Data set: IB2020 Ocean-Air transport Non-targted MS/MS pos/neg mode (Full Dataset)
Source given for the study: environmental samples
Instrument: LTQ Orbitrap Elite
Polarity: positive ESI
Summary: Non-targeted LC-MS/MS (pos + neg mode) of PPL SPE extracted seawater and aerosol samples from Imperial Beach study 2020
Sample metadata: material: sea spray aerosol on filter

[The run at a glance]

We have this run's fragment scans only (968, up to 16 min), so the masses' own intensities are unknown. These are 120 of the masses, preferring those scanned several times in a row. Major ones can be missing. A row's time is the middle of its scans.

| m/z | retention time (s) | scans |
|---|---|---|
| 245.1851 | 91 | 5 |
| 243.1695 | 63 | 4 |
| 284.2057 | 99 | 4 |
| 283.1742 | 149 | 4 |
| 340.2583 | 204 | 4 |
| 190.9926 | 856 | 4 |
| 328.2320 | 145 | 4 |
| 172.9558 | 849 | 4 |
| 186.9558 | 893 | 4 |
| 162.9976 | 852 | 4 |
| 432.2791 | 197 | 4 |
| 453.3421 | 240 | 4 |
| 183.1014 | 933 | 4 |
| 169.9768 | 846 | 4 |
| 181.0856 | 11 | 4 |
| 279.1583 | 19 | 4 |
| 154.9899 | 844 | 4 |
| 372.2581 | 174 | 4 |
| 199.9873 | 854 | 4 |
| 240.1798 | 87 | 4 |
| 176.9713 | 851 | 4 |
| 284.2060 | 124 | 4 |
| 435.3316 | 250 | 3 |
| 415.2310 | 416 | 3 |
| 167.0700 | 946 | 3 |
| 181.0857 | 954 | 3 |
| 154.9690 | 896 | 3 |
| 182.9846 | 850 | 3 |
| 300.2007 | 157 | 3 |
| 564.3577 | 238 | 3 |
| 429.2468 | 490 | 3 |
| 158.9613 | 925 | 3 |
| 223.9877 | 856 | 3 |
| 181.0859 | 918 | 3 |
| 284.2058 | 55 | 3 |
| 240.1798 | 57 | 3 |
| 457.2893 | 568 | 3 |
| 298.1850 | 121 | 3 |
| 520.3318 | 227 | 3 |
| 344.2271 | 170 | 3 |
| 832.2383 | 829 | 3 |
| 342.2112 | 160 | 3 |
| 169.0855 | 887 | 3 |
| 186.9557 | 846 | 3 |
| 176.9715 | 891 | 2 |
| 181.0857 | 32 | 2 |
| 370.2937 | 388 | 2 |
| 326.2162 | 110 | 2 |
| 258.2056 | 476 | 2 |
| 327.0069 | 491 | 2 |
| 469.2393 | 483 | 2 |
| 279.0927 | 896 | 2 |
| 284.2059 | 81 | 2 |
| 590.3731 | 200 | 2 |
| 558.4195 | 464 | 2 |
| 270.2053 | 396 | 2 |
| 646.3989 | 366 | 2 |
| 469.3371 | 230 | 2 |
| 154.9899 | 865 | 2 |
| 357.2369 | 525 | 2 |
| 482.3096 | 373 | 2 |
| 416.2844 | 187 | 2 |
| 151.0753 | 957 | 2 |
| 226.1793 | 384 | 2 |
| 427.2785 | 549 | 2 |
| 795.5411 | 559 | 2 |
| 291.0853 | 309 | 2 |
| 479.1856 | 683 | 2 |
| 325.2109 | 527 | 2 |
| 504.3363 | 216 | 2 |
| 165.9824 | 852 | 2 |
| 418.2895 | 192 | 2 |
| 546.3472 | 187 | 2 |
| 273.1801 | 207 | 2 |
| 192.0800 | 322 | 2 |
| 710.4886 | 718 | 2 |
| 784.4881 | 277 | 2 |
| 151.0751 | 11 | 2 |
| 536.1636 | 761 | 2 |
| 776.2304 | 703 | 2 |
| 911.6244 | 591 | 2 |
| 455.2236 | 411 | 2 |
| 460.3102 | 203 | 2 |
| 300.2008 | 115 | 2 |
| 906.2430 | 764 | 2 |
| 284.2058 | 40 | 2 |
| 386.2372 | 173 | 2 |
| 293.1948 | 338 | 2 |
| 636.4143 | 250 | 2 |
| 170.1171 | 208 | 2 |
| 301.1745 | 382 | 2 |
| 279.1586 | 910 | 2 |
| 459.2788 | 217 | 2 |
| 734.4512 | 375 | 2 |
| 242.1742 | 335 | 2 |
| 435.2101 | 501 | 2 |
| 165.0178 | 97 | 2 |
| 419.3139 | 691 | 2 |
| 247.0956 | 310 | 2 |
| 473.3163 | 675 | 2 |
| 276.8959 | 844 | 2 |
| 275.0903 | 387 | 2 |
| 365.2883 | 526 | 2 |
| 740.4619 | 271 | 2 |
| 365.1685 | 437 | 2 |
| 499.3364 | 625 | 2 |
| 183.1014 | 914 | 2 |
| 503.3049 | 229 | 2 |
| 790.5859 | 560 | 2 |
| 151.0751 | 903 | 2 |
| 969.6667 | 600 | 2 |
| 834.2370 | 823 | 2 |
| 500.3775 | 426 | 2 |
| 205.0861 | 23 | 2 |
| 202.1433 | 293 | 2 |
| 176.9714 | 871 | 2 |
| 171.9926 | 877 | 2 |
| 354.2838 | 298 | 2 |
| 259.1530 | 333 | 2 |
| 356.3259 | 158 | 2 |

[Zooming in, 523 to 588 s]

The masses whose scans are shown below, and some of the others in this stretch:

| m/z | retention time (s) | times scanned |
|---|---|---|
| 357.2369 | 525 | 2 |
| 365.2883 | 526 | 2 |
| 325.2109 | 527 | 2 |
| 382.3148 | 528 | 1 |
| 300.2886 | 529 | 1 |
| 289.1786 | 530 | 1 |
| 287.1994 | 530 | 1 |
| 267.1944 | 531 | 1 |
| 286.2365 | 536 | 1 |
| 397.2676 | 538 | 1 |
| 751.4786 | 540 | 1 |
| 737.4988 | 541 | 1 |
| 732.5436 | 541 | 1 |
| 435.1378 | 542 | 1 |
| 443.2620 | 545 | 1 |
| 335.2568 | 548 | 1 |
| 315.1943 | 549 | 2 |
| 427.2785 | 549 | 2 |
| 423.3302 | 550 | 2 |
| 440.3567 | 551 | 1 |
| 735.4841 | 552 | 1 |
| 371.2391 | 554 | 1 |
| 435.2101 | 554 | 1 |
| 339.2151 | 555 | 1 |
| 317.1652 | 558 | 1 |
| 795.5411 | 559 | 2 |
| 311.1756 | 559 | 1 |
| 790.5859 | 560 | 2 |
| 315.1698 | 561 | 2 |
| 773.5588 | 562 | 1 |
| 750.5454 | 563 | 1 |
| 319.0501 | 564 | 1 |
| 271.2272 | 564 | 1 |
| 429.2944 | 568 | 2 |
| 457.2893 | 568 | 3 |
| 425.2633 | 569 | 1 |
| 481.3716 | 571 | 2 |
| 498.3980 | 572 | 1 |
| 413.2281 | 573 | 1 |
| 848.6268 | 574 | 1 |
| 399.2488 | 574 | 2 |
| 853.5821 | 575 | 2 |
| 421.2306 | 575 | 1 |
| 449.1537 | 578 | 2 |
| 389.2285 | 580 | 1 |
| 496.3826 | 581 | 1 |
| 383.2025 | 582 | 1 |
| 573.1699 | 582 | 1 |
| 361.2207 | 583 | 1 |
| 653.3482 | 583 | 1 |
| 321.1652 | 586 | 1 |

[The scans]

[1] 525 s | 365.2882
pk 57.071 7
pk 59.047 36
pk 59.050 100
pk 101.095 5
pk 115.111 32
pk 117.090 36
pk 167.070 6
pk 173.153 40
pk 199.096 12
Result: Ion C19H41O6+, likely [M+H]+ of C19H40O6; structure open. Estimated probability 0.95. Class: Organooxygen compounds.
Ranked candidates for C19H40O6 [M+H]+: 0.11 5,8,11,14-tetramethyl-4,7,10,13,16-pentaoxaicosan-2-ol, CCCCOCC(C)OCC(C)OCC(C)OCC(C)OCC(C)O; 0.10 CCCCOC(C)COC(C)COC(C)COC(C)COC(C)CO; 0.05 CC(C)COC(C)COC(C)COC(C)COC(C)COC(C)CO; 0.74 something else
Fragment ions: 59.050: C3H7O+; 101.095: C6H13O+; 115.111: C7H15O+; 117.090: C6H13O2+; 173.153: C10H21O2+

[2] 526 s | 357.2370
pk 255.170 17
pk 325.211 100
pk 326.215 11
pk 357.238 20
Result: Ion formula C18H33N2O5+; adduct and structure open. Estimated probability 0.97.
Fragment ions: 255.170: C13H23N2O3+; 325.211: C17H29N2O4+; 357.238: C18H33N2O5+ (precursor)

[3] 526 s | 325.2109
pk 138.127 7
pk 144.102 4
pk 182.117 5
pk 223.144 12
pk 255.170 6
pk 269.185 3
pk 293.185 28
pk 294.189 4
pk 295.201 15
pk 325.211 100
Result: Ion C17H29N2O4+, likely [M+H]+ of C17H28N2O4; structure open. Estimated probability 0.86.
Fragment ions: 138.127: C9H16N+; 144.102: C7H14NO2+; 182.117: C10H16NO2+; 223.144: C12H19N2O2+; 255.170: C13H23N2O3+; 269.185: C14H25N2O3+; 293.185: C16H25N2O3+; 295.201: C16H27N2O3+; 325.211: C17H29N2O4+ (precursor)

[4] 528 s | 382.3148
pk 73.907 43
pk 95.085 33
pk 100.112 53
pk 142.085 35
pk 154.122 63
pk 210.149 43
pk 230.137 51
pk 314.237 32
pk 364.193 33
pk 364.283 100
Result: Ion formula C19H44NO6+; adduct and structure open. Another ion of the same compound would help confirm this.

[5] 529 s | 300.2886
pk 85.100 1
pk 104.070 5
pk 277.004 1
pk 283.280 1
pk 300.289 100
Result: Ion C18H38NO2+, likely [M+H]+ of C18H37NO2; structure open. Estimated probability 0.77.
Fragment ions: 85.100: C6H13+; 104.070: C4H10NO2+; 300.289: C18H38NO2+ (precursor)

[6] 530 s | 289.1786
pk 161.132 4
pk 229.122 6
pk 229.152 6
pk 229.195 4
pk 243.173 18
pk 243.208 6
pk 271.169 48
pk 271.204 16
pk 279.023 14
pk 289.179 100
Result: Ion formula C18H25O3+; adduct and structure open.

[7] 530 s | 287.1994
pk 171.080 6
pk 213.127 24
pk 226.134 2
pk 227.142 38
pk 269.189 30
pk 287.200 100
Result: Ion C19H27O2+, likely [M+H]+ of C19H26O2; structure open. Estimated probability 0.93. Class: Prenol lipids.
Ranked candidates for C19H26O2 [M+H]+: 0.40 19-Nor-4-hydroxyabieta-8,11,13-trien-7-one, CC(C)c1ccc2c(c1)C(=O)CC1C(C)(O)CCCC21C; 0.10 1,12-dihydroxy-20-norabieta-5(10),8,11,13-tetraene, CC(C)c1cc2c(cc1O)C1=C(CC2)C(C)(C)CCC1O; 0.06 COc1cc2c(cc1C(C)C)C=C1C(C)(O)CCCC12C; 0.44 something else
Fragment ions: 171.080: C12H11O+; 213.127: C15H17O+; 227.142: C16H19O+; 269.189: C19H25O+; 287.200: C19H27O2+ (precursor)

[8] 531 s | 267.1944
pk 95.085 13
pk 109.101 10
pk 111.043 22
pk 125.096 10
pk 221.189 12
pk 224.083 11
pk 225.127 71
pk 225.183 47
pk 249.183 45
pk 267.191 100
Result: Losses from the precursor: H2O to 249.183, C2H2O to 225.183, CH2O2 to 221.189. Fragments with one fitting formula: 111.043 C6H7O2+, 109.101 C8H13+, 95.085 C7H11+.

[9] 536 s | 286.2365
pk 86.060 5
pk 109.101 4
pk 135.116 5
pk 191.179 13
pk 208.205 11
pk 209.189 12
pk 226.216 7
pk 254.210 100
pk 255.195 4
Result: Ion C16H32NO3+, likely [M+H]+ of C16H31NO3; structure open. Estimated probability 0.97.
Fragment ions: 86.060: C4H8NO+; 109.101: C8H13+; 135.116: C10H15+; 191.179: C14H23+; 208.205: C14H26N+; 209.189: C14H25O+; 226.216: C14H28NO+; 254.210: C15H28NO2+; 255.195: C15H27O3+

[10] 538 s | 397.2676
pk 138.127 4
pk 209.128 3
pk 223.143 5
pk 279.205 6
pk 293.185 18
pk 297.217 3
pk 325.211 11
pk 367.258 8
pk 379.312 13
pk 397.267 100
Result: Losses from the precursor: CH2O to 367.258. Fragments with one fitting formula: 138.127 C9H16N+.

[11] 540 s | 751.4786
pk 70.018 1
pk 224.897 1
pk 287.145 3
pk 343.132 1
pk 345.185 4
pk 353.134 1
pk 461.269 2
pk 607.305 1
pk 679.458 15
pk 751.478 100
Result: Ion formula C44H68N2O6P+; adduct and structure open. A better scan would help confirm this. Estimated probability 0.92.
Fragment ions: 679.458: C41H64N2O4P+; 751.478: C44H68N2O6P+ (precursor)

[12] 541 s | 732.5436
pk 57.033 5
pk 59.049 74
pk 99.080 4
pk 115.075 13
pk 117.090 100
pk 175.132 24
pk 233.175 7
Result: C36H74O13, seen as [M+NH4]+; assigned to PPG (12), CC(O)COC(C)COC(C)COC(C)COC(C)COC(C)COC(C)COC(C)COC(C)COC(C)COC(C)COC(C)CO. Estimated probability 0.94. Class: Organooxygen compounds.
Ranked candidates for C36H74O13 [M+NH4]+: 0.94 PPG (12), CC(O)COC(C)COC(C)COC(C)COC(C)COC(C)COC(C)COC(C)COC(C)COC(C)COC(C)COC(C)CO; 0.06 something else
Fragment ions: 57.033: C3H5O+; 59.049: C3H7O+; 99.080: C6H11O+; 115.075: C6H11O2+; 117.090: C6H13O2+; 175.132: C9H19O3+; 233.175: C12H25O4+

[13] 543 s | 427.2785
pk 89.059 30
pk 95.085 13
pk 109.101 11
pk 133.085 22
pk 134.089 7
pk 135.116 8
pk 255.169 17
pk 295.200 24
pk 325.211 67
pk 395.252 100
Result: Tentative composition C22H39N2O6+. A better scan would help confirm this. Estimated probability 0.85.
Fragment ions: 95.085: C7H11+; 109.101: C8H13+; 135.116: C10H15+; 255.169: C13H23N2O3+; 295.200: C16H27N2O3+; 325.211: C17H29N2O4+; 395.252: C21H35N2O5+

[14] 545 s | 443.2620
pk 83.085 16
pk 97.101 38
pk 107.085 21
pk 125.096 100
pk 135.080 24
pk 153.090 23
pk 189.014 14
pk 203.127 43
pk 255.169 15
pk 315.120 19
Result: Ion formula C23H39O8+; adduct and structure open. Estimated probability 0.95.
Fragment ions: 83.085: C6H11+; 97.101: C7H13+; 107.085: C8H11+; 125.096: C8H13O+; 135.080: C9H11O+; 153.090: C9H13O2+; 203.127: C10H19O4+

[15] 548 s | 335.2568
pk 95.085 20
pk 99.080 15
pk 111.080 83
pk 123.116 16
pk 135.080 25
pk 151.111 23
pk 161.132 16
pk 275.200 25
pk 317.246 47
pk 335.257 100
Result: Ion C21H35O3+, likely [M+H]+ of C21H34O3; structure open. Estimated probability 0.90.
Fragment ions: 95.085: C7H11+; 99.080: C6H11O+; 111.080: C7H11O+; 123.116: C9H15+; 135.080: C9H11O+; 151.111: C10H15O+; 161.132: C12H17+; 275.200: C18H27O2+; 317.246: C21H33O2+; 335.257: C21H35O3+ (precursor)

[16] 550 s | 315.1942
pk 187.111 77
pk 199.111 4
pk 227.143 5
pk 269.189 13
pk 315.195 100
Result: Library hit: 1,4a-dimethyl-9-oxo-7-propan-2-yl-3,4,10,10a-tetrahydro-2H-phenanthrene-1-carboxylic acid; C20H26O3; [M+H]+; CC(C)c1ccc2c(c1)C(=O)CC1C(C)(C(=O)O)CCCC21C. (Lipids and lipid-like molecules > Prenol lipids).
Fragment ions: 187.111: C13H15O+; 199.111: C14H15O+; 227.143: C16H19O+; 269.189: C19H25O+; 315.195: C20H27O3+ (precursor)

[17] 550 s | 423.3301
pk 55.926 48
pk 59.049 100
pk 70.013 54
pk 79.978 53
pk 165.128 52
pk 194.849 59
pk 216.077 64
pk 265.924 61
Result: Ion formula C22H47O7+; adduct and structure open. A better scan would help confirm this.

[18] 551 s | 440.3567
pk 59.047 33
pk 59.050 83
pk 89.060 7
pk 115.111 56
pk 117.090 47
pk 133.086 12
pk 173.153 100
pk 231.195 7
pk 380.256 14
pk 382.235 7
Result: Ion C22H50NO7+, likely [M+NH4]+ of C22H46O7; structure open. Estimated probability 0.92. Class: Organooxygen compounds. A better scan would help confirm this.
Ranked candidates for C22H46O7 [M+NH4]+: 0.40 CCCCOCC(C)OCC(C)OCC(C)OCC(C)OCC(C)OCC(C)O; 0.13 CCCCOC(C)COC(C)COC(C)COC(C)COC(C)COC(C)CO; 0.05 CC(C)COC(C)COC(C)COC(C)COC(C)COC(C)COC(C)CO; 0.42 something else
Fragment ions: 59.050: C3H7O+; 89.060: C4H9O2+; 115.111: C7H15O+; 117.090: C6H13O2+; 133.086: C6H13O3+; 173.153: C10H21O2+; 231.195: C13H27O3+

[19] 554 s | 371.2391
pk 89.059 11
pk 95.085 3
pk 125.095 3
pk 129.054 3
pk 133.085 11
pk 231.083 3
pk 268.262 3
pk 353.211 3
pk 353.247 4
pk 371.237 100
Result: Fragments with one fitting formula: 133.085 C6H13O3+, 129.054 C6H9O3+, 95.085 C7H11+, 89.059 C4H9O2+. Often a marker: 133.085 (polyethylene glycol unit), 89.059 (polyethylene glycol unit); isomers are possible.

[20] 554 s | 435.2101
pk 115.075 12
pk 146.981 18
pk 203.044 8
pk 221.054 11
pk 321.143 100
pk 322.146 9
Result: Ion C18H37NaO8P+, likely [M+Na]+ of C18H37O8P; structure open. Estimated probability 0.98. Class: Organic phosphoric acids and derivatives.
Ranked candidates for C18H37O8P [M+Na]+: 0.11 bis(2-butoxyethyl) 2-(4-oxobutoxy)ethyl phosphate, CCCCOCCOP(=O)(OCCOCCCC)OCCOCCCC=O; 0.08 CCCCOCCOP(=O)(OCCOCCCC)OCCOC(=O)CCC (in silico); 0.03 CCCCOCCOP(=O)(OCCOCCCC)OCCOC(=O)C(C)C (in silico); 0.78 something else
Fragment ions: 115.075: C6H11O2+; 146.981: C2H5NaO4P+; 203.044: C6H13NaO4P+; 221.054: C6H15NaO5P+; 321.143: C12H27NaO6P+

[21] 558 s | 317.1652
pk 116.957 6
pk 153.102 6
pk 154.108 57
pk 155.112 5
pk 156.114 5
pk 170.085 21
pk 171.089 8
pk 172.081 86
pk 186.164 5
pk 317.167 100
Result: Fragments with one fitting formula: 153.102 C8H13N2O+.

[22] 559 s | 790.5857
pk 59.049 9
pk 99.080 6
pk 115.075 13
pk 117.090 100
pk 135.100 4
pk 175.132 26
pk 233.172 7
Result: Likely CC(O)COC(C)COC(C)COC(C)COC(C)COC(C)COC(C)COC(C)COC(C)COC(C)COC(C)COC(C)COC(C)CO (C39H80O14, [M+NH4]+). Estimated probability 0.74.
Ranked candidates for C39H80O14 [M+NH4]+: 0.74 CC(O)COC(C)COC(C)COC(C)COC(C)COC(C)COC(C)COC(C)COC(C)COC(C)COC(C)COC(C)COC(C)CO; 0.26 something else
Fragment ions: 59.049: C3H7O+; 99.080: C6H11O+; 115.075: C6H11O2+; 117.090: C6H13O2+; 175.132: C9H19O3+

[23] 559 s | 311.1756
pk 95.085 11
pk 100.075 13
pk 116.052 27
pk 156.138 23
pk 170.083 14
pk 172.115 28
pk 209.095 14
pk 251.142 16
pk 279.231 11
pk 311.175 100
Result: Fragments with one fitting formula: 156.138 C9H18NO+, 100.075 C5H10NO+, 95.085 C7H11+.

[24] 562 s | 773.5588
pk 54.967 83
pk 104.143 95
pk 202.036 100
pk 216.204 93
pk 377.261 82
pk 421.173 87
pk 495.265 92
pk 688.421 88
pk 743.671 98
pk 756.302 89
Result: Tentative composition C39H81O14+. A better scan would help confirm this.

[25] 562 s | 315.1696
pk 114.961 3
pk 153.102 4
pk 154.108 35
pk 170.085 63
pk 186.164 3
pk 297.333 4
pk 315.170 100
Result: Fragments with one fitting formula: 154.108 C6H12N5+, 153.102 C8H13N2O+.

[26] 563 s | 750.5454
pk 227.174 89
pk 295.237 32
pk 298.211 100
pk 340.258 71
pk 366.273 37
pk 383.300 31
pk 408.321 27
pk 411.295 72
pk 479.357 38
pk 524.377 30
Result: Ion C39H72N7O7+, likely [M+H]+ of C39H71N7O7; structure open. Estimated probability 0.97. Class: Carboxylic acids and derivatives.
Ranked candidates for C39H71N7O7 [M+H]+: 0.13 CC(C)CC1NC(=O)C(C)NC(=O)C(CC(C)C)NC(=O)C(CC(C)C)NC(=O)C(CC(C)C)NC(=O)C(CC(C)C)NC(=O)C(CC(C)C)NC1=O (in silico); 0.87 something else
Fragment ions: 227.174: C12H23N2O2+; 295.237: C17H31N2O2+; 298.211: C15H28N3O3+; 340.258: C18H34N3O3+; 366.273: C20H36N3O3+; 383.300: C20H39N4O3+; 408.321: C23H42N3O3+; 411.295: C21H39N4O4+; 479.357: C26H47N4O4+; 524.377: C27H50N5O5+

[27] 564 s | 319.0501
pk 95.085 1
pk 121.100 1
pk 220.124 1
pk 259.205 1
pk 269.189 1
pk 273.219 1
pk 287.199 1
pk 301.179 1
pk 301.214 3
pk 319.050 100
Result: Fragments with one fitting formula: 95.085 C7H11+.

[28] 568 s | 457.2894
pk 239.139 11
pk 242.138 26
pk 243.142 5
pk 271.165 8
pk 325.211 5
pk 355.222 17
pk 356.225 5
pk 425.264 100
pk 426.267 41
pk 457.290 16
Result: Tentative composition C23H41N2O7+. Estimated probability 0.64.
Fragment ions: 239.139: C12H19N2O3+; 242.138: C12H20NO4+; 271.165: C13H23N2O4+; 325.211: C17H29N2O4+; 355.222: C18H31N2O5+; 425.264: C22H37N2O6+; 457.290: C23H41N2O7+ (precursor)

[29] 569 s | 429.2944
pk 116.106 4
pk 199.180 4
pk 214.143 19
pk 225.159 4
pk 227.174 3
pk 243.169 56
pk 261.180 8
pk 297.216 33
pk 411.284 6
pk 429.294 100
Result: Ion formula C22H41N2O6+; adduct and structure open. Estimated probability 0.95.
Fragment ions: 116.106: C6H14NO+; 199.180: C11H23N2O+; 214.143: C11H20NO3+; 225.159: C12H21N2O2+; 227.174: C12H23N2O2+; 243.169: C12H23N2O3+; 261.180: C12H25N2O4+; 297.216: C16H29N2O3+; 411.284: C22H39N2O5+; 429.294: C22H41N2O6+ (precursor)

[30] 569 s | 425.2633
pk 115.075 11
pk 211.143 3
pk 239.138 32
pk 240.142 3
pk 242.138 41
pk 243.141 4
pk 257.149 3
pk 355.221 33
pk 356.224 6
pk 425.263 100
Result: Tentative composition C22H37N2O6+. Estimated probability 0.62.
Fragment ions: 115.075: C6H11O2+; 211.143: C11H19N2O2+; 239.138: C12H19N2O3+; 242.138: C12H20NO4+; 257.149: C12H21N2O4+; 355.221: C18H31N2O5+; 425.263: C22H37N2O6+ (precursor)

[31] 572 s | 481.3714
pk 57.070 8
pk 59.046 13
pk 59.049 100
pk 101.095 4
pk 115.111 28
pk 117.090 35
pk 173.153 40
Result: Tentative composition C25H53O8+. Estimated probability 0.82. Class: Organooxygen compounds.
Fragment ions: 57.070: C4H9+; 59.049: C3H7O+; 101.095: C6H13O+; 115.111: C7H15O+; 117.090: C6H13O2+; 173.153: C10H21O2+

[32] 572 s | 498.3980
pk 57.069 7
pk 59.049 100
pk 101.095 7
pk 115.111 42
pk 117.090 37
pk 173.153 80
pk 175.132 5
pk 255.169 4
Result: Ion C25H56NO8+, likely [M+NH4]+ of C25H52O8; structure open. Estimated probability 0.95. Class: Organooxygen compounds.
Ranked candidates for C25H52O8 [M+NH4]+: 0.36 CCCCOCC(C)OCC(C)OCC(C)OCC(C)OCC(C)OCC(C)OCC(C)O; 0.07 CCCCOC(C)COC(C)COC(C)COC(C)COC(C)COC(C)COC(C)CO; 0.05 CCC(C)OCC(C)OCC(C)OCC(C)OCC(C)OCC(C)OCC(C)OCC(C)O; 0.04 CC(C)COC(C)COC(C)COC(C)COC(C)COC(C)COC(C)COC(C)CO; 0.48 something else
Fragment ions: 57.069: C4H9+; 59.049: C3H7O+; 101.095: C6H13O+; 115.111: C7H15O+; 117.090: C6H13O2+; 173.153: C10H21O2+; 175.132: C9H19O3+

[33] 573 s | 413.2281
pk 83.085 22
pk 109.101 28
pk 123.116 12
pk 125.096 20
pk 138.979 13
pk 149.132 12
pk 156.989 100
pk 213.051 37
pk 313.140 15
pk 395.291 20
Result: Ion C18H38O8P+, likely [M+H]+ of C18H37O8P; structure open. A better scan would help confirm this. Estimated probability 0.86.
Ranked candidates for C18H37O8P [M+H]+: 0.14 CCCCOCCOP(=O)(OCCOCCCC)OCC(=O)OCCCC (in silico); 0.86 something else
Fragment ions: 83.085: C6H11+; 109.101: C8H13+; 123.116: C9H15+; 125.096: C8H13O+; 138.979: C2H4O5P+; 149.132: C11H17+; 156.989: C2H6O6P+; 213.051: C6H14O6P+; 313.140: C12H26O7P+

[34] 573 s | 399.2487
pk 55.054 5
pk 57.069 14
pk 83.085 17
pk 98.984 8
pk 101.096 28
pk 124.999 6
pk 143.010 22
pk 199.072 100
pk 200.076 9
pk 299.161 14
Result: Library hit: Tri(butoxyethyl)phosphate; C18H39O7P; [M+H]+; CCCCOCCOP(=O)(OCCOCCCC)OCCOCCCC.
Fragment ions: 57.069: C4H9+; 83.085: C6H11+; 98.984: H4O4P+; 101.096: C6H13O+; 124.999: C2H6O4P+; 143.010: C2H8O5P+; 199.072: C6H16O5P+; 299.161: C12H28O6P+

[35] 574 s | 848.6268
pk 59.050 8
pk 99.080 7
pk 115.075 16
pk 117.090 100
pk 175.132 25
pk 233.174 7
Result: Likely CC(O)COC(C)COC(C)COC(C)COC(C)COC(C)COC(C)COC(C)COC(C)COC(C)COC(C)COC(C)COC(C)COC(C)CO (C42H86O15, [M+NH4]+). Estimated probability 0.77.
Ranked candidates for C42H86O15 [M+NH4]+: 0.77 CC(O)COC(C)COC(C)COC(C)COC(C)COC(C)COC(C)COC(C)COC(C)COC(C)COC(C)COC(C)COC(C)COC(C)CO; 0.23 something else
Fragment ions: 59.050: C3H7O+; 99.080: C6H11O+; 115.075: C6H11O2+; 117.090: C6H13O2+; 175.132: C9H19O3+; 233.174: C12H25O4+

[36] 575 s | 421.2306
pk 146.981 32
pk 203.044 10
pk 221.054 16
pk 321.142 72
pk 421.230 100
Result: Appears at about the same time as scan 34, and the two masses fit one molecule, C18H39O7P, as [M+H]+ there and [M+Na]+ here. The ion is then C18H39NaO7P+.
Fragment ions: 146.981: C2H5NaO4P+; 203.044: C6H13NaO4P+; 221.054: C6H15NaO5P+; 321.142: C12H27NaO6P+; 421.230: C18H39NaO7P+ (precursor)

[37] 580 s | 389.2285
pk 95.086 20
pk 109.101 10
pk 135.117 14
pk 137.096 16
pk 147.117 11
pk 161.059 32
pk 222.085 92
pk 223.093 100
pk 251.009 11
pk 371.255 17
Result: Fragments with one fitting formula: 147.117 C11H15+, 109.101 C8H13+.

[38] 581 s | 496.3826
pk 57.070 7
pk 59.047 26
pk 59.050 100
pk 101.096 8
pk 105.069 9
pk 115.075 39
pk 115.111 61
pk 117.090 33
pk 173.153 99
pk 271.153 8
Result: Tentative composition C25H54NO8+. The call may need more than this one scan. Estimated probability 0.64.
Fragment ions: 57.070: C4H9+; 59.050: C3H7O+; 101.096: C6H13O+; 105.069: C8H9+; 115.075: C6H11O2+; 115.111: C7H15O+; 117.090: C6H13O2+; 173.153: C10H21O2+; 271.153: C14H23O5+

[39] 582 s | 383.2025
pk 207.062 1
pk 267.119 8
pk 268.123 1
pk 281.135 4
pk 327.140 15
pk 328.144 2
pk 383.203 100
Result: Likely Tributyl citrate, CCCCOC(=O)CC(O)(CC(=O)OCCCC)C(=O)OCCCC (C18H32O7, [M+Na]+). Estimated probability 0.86. Class: Carboxylic acids and derivatives.
Ranked candidates for C18H32O7 [M+Na]+: 0.86 Tributyl citrate, CCCCOC(=O)CC(O)(CC(=O)OCCCC)C(=O)OCCCC; 0.06 tris(2-methylpropyl) 2-hydroxypropane-1,2,3-tricarboxylate, CC(C)COC(=O)CC(O)(CC(=O)OCC(C)C)C(=O)OCC(C)C; 0.08 something else
Fragment ions: 207.062: C9H12NaO4+; 267.119: C12H20NaO5+; 281.135: C13H22NaO5+; 327.140: C14H24NaO7+; 383.203: C18H32NaO7+ (precursor)

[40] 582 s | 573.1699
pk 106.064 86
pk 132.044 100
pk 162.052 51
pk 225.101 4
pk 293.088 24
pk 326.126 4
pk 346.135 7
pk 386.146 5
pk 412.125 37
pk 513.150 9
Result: Tentatively O=C(Nc1ccc(Cc2ccc(NC(=O)Nc3ccccc3C(F)(F)F)cc2)cc1)Nc1ccccc1C(F)(F)F (C29H22F6N4O2, [M+H]+). Estimated probability 0.56. Class: Benzene and substituted derivatives.
Ranked candidates for C29H22F6N4O2 [M+H]+: 0.56 O=C(Nc1ccc(Cc2ccc(NC(=O)Nc3ccccc3C(F)(F)F)cc2)cc1)Nc1ccccc1C(F)(F)F; 0.11 O=C(Nc1ccc(Cc2ccc(NC(=O)Nc3cccc(C(F)(F)F)c3)cc2)cc1)Nc1cccc(C(F)(F)F)c1; 0.33 something else
Fragment ions: 106.064: C7H8N+; 132.044: C8H6NO+; 162.052: C7H7F3N+; 293.088: C15H12F3N2O+; 326.126: C16H16F4N3+; 412.125: C22H17F3N3O2+

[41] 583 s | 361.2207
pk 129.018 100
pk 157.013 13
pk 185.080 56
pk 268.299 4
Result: Comes out with scan 39, and together they fit one molecule, C18H32O7, as [M+Na]+ there and [M+H]+ here. [M+H]+ of C18H32O7; probably Tributyl citrate, CCCCOC(=O)CC(O)(CC(=O)OCCCC)C(=O)OCCCC or a near isomer. Estimated probability 0.83. Class: Carboxylic acids and derivatives.
Ranked candidates for C18H32O7 [M+H]+: 0.45 Tributyl citrate, CCCCOC(=O)CC(O)(CC(=O)OCCCC)C(=O)OCCCC; 0.11 tris(2-methylpropyl) 2-hydroxypropane-1,2,3-tricarboxylate, CC(C)COC(=O)CC(O)(CC(=O)OCC(C)C)C(=O)OCC(C)C; 0.07 5-hexoxy-3-hexoxycarbonyl-3-hydroxy-5-oxopentanoic acid, CCCCCCOC(=O)CC(O)(CC(=O)O)C(=O)OCCCCCC; 0.06 CCCCCCOC(=O)CC(O)(CC(=O)OCCCCCC)C(=O)O; 0.05 tributyl 1-hydroxypropane-1,2,3-tricarboxylate, CCCCOC(=O)CC(C(=O)OCCCC)C(O)C(=O)OCCCC; 0.26 something else
Fragment ions: 129.018: C5H5O4+; 157.013: C6H5O5+; 185.080: C9H13O4+

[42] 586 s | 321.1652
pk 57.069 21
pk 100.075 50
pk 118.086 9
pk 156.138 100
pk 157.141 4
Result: Fragments with one fitting formula: 156.138 C9H18NO+, 118.086 C5H12NO2+, 100.075 C5H10NO+, 57.069 C4H9+. Formula candidates: C13H25N2O7+ 0.24; C14H29N2O2S2+ 0.14.

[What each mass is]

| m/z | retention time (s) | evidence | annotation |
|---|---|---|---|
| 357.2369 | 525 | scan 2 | C18H33N2O5+ |
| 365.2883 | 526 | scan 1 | probably C19H40O6 [M+H]+ |
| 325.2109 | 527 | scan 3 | probably C17H28N2O4 [M+H]+ |
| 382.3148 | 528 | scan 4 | probably C19H44NO6+ |
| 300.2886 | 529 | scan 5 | probably C18H37NO2 [M+H]+ |
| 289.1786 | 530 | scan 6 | probably C18H25O3+ |
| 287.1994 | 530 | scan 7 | probably C19H26O2 [M+H]+ |
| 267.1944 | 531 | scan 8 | no label |
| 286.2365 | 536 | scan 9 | probably C16H31NO3 [M+H]+ |
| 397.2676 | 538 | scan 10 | no label |
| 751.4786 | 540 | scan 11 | probably C44H68N2O6P+ |
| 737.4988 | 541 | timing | probably [M+Na]+ of the molecule that gives 732.5436 (PPG (12)), usually a lab contaminant |
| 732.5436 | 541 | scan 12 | PPG (12), C36H74O13 [M+NH4]+, usually a lab contaminant |
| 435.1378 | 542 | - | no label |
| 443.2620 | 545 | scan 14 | C23H39O8+ |
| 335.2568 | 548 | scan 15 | probably C21H34O3 [M+H]+ |
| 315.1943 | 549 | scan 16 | putatively 1,4a-dimethyl-9-oxo-7-propan-2-yl-3,4,10,10a-tetrahydro-2H-phenanthrene-1-carboxylic acid, C20H26O3 [M+H]+ |
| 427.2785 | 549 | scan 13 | tentatively C22H39N2O6+ |
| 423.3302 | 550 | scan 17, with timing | probably [M+H]+ of the molecule that gives 440.3567 (C22H46O7) |
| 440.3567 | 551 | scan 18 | probably C22H46O7 [M+NH4]+ |
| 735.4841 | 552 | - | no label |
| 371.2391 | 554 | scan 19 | no label |
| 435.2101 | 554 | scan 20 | probably C18H37O8P [M+Na]+ |
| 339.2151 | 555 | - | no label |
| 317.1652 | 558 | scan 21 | no label |
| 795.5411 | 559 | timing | probably [M+Na]+ of the molecule that gives 790.5859 (C39H80O14), usually a lab contaminant |
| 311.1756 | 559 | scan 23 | no label |
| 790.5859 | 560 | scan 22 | likely CC(O)COC(C)COC(C)COC(C)COC(C)COC(C)COC(C)COC(C)COC(C)COC(C)COC(C)COC(C)COC(C)CO, C39H80O14 [M+NH4]+, usually a lab contaminant |
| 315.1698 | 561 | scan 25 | no label |
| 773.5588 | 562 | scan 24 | tentatively C39H81O14+ |
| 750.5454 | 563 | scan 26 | probably C39H71N7O7 [M+H]+ |
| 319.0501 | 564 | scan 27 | no label |
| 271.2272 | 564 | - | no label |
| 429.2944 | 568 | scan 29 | C22H41N2O6+ |
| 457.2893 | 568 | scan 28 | tentatively C23H41N2O7+ |
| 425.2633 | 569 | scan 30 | tentatively C22H37N2O6+ |
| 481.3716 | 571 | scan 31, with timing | probably [M+H]+ of the molecule that gives 498.3980 (C25H52O8) |
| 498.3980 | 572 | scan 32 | probably C25H52O8 [M+NH4]+ |
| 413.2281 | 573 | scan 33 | probably C18H37O8P [M+H]+ |
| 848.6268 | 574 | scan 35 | likely CC(O)COC(C)COC(C)COC(C)COC(C)COC(C)COC(C)COC(C)COC(C)COC(C)COC(C)COC(C)COC(C)COC(C)CO, C42H86O15 [M+NH4]+, usually a lab contaminant |
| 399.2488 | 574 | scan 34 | putatively Tri(butoxyethyl)phosphate, C18H39O7P [M+H]+, usually a lab contaminant |
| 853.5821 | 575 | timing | probably [M+Na]+ of the molecule that gives 848.6268 (C42H86O15), usually a lab contaminant |
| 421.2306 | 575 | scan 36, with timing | probably [M+Na]+ of the molecule that gives 399.2488 (putatively Tri(butoxyethyl)phosphate), usually a lab contaminant |
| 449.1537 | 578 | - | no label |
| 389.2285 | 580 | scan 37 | no label |
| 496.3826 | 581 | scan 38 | tentatively C25H54NO8+ |
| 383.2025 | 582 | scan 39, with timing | probably [M+Na]+ of the molecule that gives 361.2207 (likely Tributyl citrate or an isomer), usually a lab contaminant |
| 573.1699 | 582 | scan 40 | tentatively O=C(Nc1ccc(Cc2ccc(NC(=O)Nc3ccccc3C(F)(F)F)cc2)cc1)Nc1ccccc1C(F)(F)F, C29H22F6N4O2 [M+H]+ |
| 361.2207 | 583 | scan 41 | likely Tributyl citrate or an isomer, C18H32O7 [M+H]+, usually a lab contaminant |
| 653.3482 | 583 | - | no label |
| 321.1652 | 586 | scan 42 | no label |

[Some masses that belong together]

- At 541 s, 2 masses probably come from one molecule, PPG (12) (C36H74O13), usually a lab contaminant: 732.5436 [M+NH4]+ and 737.4988 [M+Na]+.
- At 551 s, 2 masses probably come from one molecule, C22H46O7: 440.3567 [M+NH4]+ and 423.3302 [M+H]+.
- At 560 s, 2 masses probably come from one molecule, likely CC(O)COC(C)COC(C)COC(C)COC(C)COC(C)COC(C)COC(C)COC(C)COC(C)COC(C)COC(C)COC(C)CO (C39H80O14), usually a lab contaminant: 790.5859 [M+NH4]+ and 795.5411 [M+Na]+.
- At 572 s, 2 masses probably come from one molecule, C25H52O8: 498.3980 [M+NH4]+ and 481.3716 [M+H]+.
- At 574 s, 2 masses probably come from one molecule, likely CC(O)COC(C)COC(C)COC(C)COC(C)COC(C)COC(C)COC(C)COC(C)COC(C)COC(C)COC(C)COC(C)COC(C)CO (C42H86O15), usually a lab contaminant: 848.6268 [M+NH4]+ and 853.5821 [M+Na]+.
- At 574 s, 2 masses probably come from one molecule, putatively Tri(butoxyethyl)phosphate (C18H39O7P), usually a lab contaminant: 399.2488 [M+H]+ and 421.2306 [M+Na]+.
- At 583 s, 2 masses probably come from one molecule, likely Tributyl citrate or an isomer (C18H32O7), usually a lab contaminant: 361.2207 [M+H]+ and 383.2025 [M+Na]+.